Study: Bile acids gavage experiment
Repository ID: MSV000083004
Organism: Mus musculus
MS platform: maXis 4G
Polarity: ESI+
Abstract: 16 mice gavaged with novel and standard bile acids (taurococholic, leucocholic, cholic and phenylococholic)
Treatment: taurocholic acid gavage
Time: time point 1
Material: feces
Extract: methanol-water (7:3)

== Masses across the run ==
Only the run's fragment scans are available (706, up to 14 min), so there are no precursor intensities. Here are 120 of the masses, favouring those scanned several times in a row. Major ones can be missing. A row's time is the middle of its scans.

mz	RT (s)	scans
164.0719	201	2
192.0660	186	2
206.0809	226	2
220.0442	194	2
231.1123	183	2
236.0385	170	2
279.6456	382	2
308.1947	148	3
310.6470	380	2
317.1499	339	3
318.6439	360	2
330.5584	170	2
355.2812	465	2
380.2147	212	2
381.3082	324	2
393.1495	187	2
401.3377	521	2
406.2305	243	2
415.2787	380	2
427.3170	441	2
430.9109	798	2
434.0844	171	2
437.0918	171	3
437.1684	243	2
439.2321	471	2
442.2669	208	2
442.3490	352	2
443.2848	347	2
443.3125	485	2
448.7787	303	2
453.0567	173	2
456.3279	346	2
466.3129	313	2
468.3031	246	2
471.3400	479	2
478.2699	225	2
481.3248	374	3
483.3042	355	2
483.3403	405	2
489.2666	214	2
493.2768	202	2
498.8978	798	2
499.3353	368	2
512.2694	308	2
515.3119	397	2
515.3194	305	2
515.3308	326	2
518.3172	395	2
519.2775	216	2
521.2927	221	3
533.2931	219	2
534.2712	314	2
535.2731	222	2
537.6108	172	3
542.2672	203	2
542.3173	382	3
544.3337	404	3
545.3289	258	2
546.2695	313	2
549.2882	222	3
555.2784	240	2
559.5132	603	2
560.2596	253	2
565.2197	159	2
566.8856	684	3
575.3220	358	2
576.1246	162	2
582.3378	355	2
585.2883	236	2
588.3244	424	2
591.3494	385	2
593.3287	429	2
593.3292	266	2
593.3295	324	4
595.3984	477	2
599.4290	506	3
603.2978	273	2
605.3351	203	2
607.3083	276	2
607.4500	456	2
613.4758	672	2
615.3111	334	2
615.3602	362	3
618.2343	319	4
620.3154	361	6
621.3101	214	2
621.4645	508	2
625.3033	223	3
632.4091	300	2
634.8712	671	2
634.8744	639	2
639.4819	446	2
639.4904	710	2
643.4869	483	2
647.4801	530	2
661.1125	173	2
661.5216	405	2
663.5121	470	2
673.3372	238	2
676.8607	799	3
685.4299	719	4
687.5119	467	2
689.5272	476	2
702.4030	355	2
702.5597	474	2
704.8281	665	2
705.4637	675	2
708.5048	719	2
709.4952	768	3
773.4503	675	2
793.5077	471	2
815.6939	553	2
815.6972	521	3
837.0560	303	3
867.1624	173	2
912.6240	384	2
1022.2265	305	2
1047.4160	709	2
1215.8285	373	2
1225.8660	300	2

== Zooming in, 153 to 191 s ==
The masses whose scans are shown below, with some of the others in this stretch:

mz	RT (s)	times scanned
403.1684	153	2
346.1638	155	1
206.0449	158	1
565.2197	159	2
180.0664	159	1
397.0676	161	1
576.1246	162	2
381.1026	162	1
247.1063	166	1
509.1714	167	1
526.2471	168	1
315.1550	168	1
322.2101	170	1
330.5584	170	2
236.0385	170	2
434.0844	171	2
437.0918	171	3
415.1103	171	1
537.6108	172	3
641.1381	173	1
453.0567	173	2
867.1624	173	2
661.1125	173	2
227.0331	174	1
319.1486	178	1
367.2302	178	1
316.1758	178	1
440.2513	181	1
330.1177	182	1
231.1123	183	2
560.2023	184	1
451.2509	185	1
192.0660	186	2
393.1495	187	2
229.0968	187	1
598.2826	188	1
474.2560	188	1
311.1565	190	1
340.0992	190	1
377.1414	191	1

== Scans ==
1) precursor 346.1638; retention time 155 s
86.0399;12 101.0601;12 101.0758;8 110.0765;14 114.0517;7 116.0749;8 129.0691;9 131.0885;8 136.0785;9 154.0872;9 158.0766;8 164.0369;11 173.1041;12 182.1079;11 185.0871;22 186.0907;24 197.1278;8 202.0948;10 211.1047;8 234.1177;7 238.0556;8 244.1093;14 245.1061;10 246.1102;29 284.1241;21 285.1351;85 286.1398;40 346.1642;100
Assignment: Peaks explained: 186.0907 C12H12NO+, 154.0872 C8H12NO2+, 129.0691 C10H9+, 101.0601 C5H9O2+. Best ion formula, uncertain: C19H24NO5+.

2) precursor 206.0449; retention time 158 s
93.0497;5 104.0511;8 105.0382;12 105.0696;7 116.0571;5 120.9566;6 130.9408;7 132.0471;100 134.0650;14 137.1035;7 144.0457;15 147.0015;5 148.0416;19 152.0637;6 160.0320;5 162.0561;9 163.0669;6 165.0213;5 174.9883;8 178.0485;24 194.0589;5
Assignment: Precursor loses C2H2O3 to 132.0471. Fragment formulas: 162.0561 C9H8NO2+, 144.0457 C9H6NO+. C10H8NO4+; most likely C10H7NO4 as [M+H]+. No structure assigned. Much of the strong signal is not assigned to this ion.

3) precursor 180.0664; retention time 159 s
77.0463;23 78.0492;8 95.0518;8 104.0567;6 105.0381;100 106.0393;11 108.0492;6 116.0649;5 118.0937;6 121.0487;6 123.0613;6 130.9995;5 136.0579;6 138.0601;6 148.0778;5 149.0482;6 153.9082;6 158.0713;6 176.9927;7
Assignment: Tentative formulas, best first: C6H14NO3S+, score 0.10. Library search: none.

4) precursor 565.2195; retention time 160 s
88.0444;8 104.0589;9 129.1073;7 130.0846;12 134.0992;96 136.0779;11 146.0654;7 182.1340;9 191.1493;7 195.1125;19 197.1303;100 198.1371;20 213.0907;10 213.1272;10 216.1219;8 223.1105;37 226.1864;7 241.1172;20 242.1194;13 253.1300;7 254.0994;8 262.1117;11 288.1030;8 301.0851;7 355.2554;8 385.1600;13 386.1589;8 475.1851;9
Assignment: [M+H]+ of C28H29F5N4O3; a weak lead is CNC(Cc1ccccc1)C(=O)N1CCCC1C(=O)NC(Cc1c[nH]c2ccccc12)C(=O)C(F)(F)C(F)(F)F or something close to it. This scan alone may not settle the call.

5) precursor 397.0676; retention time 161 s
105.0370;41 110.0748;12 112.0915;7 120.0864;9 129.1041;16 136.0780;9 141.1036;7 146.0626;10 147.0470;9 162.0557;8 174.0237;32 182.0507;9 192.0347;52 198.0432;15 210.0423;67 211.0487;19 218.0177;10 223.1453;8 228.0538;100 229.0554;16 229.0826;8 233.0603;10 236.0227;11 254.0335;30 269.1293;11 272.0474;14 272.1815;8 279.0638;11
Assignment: By mass alone: 141.1036 C7H13N2O+. Tentative formulas, best first: C16H17N2O8S+, score 0.33. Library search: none.

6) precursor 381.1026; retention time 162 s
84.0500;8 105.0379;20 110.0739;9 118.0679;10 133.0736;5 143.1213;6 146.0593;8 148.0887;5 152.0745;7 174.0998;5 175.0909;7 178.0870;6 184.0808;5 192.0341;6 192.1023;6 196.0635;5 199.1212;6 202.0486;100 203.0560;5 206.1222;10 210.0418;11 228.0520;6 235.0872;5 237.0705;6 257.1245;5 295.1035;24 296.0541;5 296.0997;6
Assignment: Precursor loses C3H2O3 to 295.1035. The ion is C18H18N2NaO6+. This scan alone may not settle the call.

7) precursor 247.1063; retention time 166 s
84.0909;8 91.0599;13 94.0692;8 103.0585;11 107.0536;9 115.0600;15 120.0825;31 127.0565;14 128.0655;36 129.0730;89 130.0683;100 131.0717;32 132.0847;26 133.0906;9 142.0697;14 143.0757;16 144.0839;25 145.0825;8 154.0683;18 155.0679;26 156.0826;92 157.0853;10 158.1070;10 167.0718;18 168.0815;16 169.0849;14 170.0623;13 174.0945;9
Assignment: Assigned product ions: 169.0849 C9H13O3+, 168.0815 C12H10N+, 167.0718 C9H11O3+. C13H15N2O3+; most likely C13H14N2O3 as [M+H]+. No structure assigned. Much of the strong signal is not assigned to this ion.

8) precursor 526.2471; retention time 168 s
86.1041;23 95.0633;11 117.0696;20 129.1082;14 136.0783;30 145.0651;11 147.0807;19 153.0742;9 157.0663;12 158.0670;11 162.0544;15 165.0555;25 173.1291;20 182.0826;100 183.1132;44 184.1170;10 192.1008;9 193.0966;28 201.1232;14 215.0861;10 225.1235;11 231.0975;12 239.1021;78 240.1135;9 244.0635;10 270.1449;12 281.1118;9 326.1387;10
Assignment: By mass alone: 117.0696 C9H9+. No confident formula. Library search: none.

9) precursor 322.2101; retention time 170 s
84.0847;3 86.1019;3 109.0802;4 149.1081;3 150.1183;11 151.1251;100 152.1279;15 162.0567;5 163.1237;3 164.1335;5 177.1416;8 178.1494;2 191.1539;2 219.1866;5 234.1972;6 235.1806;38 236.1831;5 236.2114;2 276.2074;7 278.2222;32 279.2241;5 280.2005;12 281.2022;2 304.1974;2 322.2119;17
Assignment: Precursor loses C2H2O to 280.2005, CO2 to 278.2222. No confident formula. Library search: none.

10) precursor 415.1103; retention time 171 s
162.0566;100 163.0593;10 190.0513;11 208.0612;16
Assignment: The ion is C20H19N2O8+.

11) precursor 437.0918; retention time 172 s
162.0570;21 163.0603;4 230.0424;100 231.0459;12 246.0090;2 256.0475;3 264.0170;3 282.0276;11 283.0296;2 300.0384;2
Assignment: Best ion formula, uncertain: C20H18N2NaO8+.

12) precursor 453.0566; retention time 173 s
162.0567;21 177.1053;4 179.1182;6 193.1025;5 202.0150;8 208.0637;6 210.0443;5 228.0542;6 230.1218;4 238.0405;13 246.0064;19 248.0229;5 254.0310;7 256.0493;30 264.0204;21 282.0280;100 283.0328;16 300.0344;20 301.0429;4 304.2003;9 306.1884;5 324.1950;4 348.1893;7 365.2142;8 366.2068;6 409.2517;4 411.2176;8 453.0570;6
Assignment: Tentative formulas, best first: C18H17N2O10S+, score 0.23. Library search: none.

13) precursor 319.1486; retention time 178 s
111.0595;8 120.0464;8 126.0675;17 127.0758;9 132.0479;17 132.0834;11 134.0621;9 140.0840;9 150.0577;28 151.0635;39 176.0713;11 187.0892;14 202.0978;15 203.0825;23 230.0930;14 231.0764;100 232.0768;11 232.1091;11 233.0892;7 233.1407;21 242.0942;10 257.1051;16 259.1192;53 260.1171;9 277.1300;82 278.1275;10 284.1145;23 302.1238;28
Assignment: Precursor loses NH3 to 302.1238, H2O + NH3 to 284.1145. Peaks explained: 302.1238 C14H16N5O3+, 277.1300 C13H17N4O3+, 259.1192 C13H15N4O2+, 231.0764 C12H11N2O3+. C14H19N6O3+; most likely C14H18N6O3 as [M+H]+. No structure assigned.

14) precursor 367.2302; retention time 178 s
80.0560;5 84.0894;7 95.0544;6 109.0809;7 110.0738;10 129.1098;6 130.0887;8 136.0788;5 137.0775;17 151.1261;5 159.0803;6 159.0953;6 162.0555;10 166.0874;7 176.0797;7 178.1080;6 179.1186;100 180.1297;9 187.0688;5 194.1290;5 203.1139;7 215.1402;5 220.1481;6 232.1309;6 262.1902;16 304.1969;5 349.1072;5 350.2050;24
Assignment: Precursor loses NH3 to 350.2050. C18H31N4O4+; most likely C18H30N4O4 as [M+H]+. No structure assigned. This scan alone may not settle the call.

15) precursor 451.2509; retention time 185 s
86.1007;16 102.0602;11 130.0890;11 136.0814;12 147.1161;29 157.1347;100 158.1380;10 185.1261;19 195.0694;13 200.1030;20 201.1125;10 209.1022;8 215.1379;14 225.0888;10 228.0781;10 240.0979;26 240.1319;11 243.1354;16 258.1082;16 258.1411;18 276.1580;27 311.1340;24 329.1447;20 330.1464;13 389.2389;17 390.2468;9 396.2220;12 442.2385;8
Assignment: Best ion formula, uncertain: C20H36N4NaO6+. Another ion of the same compound would help confirm this.

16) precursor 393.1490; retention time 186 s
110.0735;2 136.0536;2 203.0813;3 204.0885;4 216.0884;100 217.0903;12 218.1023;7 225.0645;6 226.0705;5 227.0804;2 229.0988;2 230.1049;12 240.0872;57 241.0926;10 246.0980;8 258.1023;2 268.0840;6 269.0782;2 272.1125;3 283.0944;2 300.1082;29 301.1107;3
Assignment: Fragment formulas: 300.1082 C14H14N5O3+, 230.1049 C11H12N5O+, 226.0705 C10H12NO5+. [M+H]+ of C16H20N6O6; best candidate, uncertain: COC(=O)NC(C(=O)OC)C(O)Cc1c(C)nc2n(C)c3nc[nH]c3c(=O)n12.
Structure candidates for C16H20N6O6 [M+H]+, most likely first: COC(=O)NC(C(=O)OC)C(O)Cc1c(C)nc2n(C)c3nc[nH]c3c(=O)n12 0.64 | COC(=O)NC(CC(O)c1c(C)nc2n(C)c3nc[nH]c3c(=O)n12)C(=O)OC (in silico) 0.03 | not listed 0.33

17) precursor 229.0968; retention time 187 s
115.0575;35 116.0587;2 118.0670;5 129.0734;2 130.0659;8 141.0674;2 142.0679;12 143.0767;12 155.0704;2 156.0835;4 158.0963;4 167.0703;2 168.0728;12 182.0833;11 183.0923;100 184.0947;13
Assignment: Precursor loses CH2O2 to 183.0923. C13H13N2O2+; most likely C13H12N2O2 as [M+H]+. No structure assigned. This scan alone may not settle the call.
Structure candidates for C13H12N2O2 [M+H]+, most likely first: CC1=NC(C(=O)O)Cc2c1[nH]c1ccccc21 0.14 | 2-(4,9-dihydro-3H-pyrido[3,4-b]indol-1-yl)acetic acid, O=C(O)CC1=NCCc2c1[nH]c1ccccc21 0.03 | not listed 0.83

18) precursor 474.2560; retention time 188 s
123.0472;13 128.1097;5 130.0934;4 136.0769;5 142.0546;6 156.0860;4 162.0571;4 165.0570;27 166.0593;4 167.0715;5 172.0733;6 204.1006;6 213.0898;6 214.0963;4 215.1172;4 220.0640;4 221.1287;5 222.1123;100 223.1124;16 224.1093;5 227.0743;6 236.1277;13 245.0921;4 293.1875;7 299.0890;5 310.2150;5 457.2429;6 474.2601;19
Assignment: Peaks explained: 236.1277 C13H18NO3+, 223.1124 C16H15O+, 222.1123 C12H16NO3+. [M+H]+ of C25H35N3O6; a weak lead is Di-dihydrocaffeoyl spermidine, O=C(CCc1ccc(O)c(O)c1)NCCCCNCCCNC(=O)CCc1ccc(O)c(O)c1 or something close to it.
Structure candidates for C25H35N3O6 [M+H]+, most likely first: Di-dihydrocaffeoyl spermidine, O=C(CCc1ccc(O)c(O)c1)NCCCCNCCCNC(=O)CCc1ccc(O)c(O)c1 0.44 | NCCCCN(CCCNC(=O)CCc1ccc(O)c(O)c1)C(=O)CCc1ccc(O)c(O)c1 0.04 | not listed 0.52

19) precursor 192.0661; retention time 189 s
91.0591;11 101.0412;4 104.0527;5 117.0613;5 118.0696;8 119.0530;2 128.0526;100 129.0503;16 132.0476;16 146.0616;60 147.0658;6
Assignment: Precursor loses CH2O2 to 146.0616, CH2O2 + H2O to 128.0526. Assigned product ions: 132.0476 C5H10NOS+, 128.0526 C6H10NS+. [M+H]+ of C7H13NO3S; best candidate, uncertain: N-acetyl-dl-methionine, CSCCC(NC(C)=O)C(=O)O. Likely class: Carboxylic acids and derivatives.
Structure candidates for C7H13NO3S [M+H]+, most likely first: N-acetyl-dl-methionine, CSCCC(NC(C)=O)C(=O)O 0.51 | CC(=O)CNC(CCS)C(=O)O 0.05 | not listed 0.44

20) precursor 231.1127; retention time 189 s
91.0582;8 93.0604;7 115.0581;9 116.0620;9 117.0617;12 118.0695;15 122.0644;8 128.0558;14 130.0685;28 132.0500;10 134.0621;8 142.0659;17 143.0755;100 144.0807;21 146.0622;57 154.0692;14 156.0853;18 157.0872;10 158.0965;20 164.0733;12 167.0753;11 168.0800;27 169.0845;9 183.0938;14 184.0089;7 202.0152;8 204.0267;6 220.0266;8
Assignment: The ion is C13H15N2O2+. This scan alone may not settle the call. Much of the strong signal is not assigned to this ion.

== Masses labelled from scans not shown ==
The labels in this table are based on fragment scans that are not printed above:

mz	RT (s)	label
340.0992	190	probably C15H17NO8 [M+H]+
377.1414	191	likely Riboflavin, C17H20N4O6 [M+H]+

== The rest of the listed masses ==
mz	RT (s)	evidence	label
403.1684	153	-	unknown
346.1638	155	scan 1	tentatively C19H24NO5+
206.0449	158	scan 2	probably C10H7NO4 [M+H]+ (the spectrum may be mixed)
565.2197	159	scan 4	tentatively CNC(Cc1ccccc1)C(=O)N1CCCC1C(=O)NC(Cc1c[nH]c2ccccc12)C(=O)C(F)(F)C(F)(F)F or an isomer, C28H29F5N4O3 [M+H]+
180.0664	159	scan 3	unknown
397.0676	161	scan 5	unknown
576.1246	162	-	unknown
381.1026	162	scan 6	probably C18H18N2NaO6+
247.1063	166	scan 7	probably C13H14N2O3 [M+H]+ (the spectrum may be mixed)
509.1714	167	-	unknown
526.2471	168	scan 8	unknown
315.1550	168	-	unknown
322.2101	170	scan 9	unknown
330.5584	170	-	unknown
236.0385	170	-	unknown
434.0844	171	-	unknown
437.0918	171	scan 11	tentatively C20H18N2NaO8+
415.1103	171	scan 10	probably C20H19N2O8+
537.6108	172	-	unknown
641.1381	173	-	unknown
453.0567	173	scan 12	unknown
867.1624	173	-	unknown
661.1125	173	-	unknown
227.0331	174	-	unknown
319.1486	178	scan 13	probably C14H18N6O3 [M+H]+
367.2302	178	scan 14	probably C18H30N4O4 [M+H]+
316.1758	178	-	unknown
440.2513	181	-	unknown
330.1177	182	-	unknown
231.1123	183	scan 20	probably C13H15N2O2+ (the spectrum may be mixed)
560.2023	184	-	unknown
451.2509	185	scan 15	tentatively C20H36N4NaO6+
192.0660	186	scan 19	tentatively N-acetyl-dl-methionine, C7H13NO3S [M+H]+
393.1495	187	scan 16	tentatively COC(=O)NC(C(=O)OC)C(O)Cc1c(C)nc2n(C)c3nc[nH]c3c(=O)n12, C16H20N6O6 [M+H]+
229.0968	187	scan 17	probably C13H12N2O2 [M+H]+
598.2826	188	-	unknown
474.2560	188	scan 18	tentatively Di-dihydrocaffeoyl spermidine or an isomer, C25H35N3O6 [M+H]+
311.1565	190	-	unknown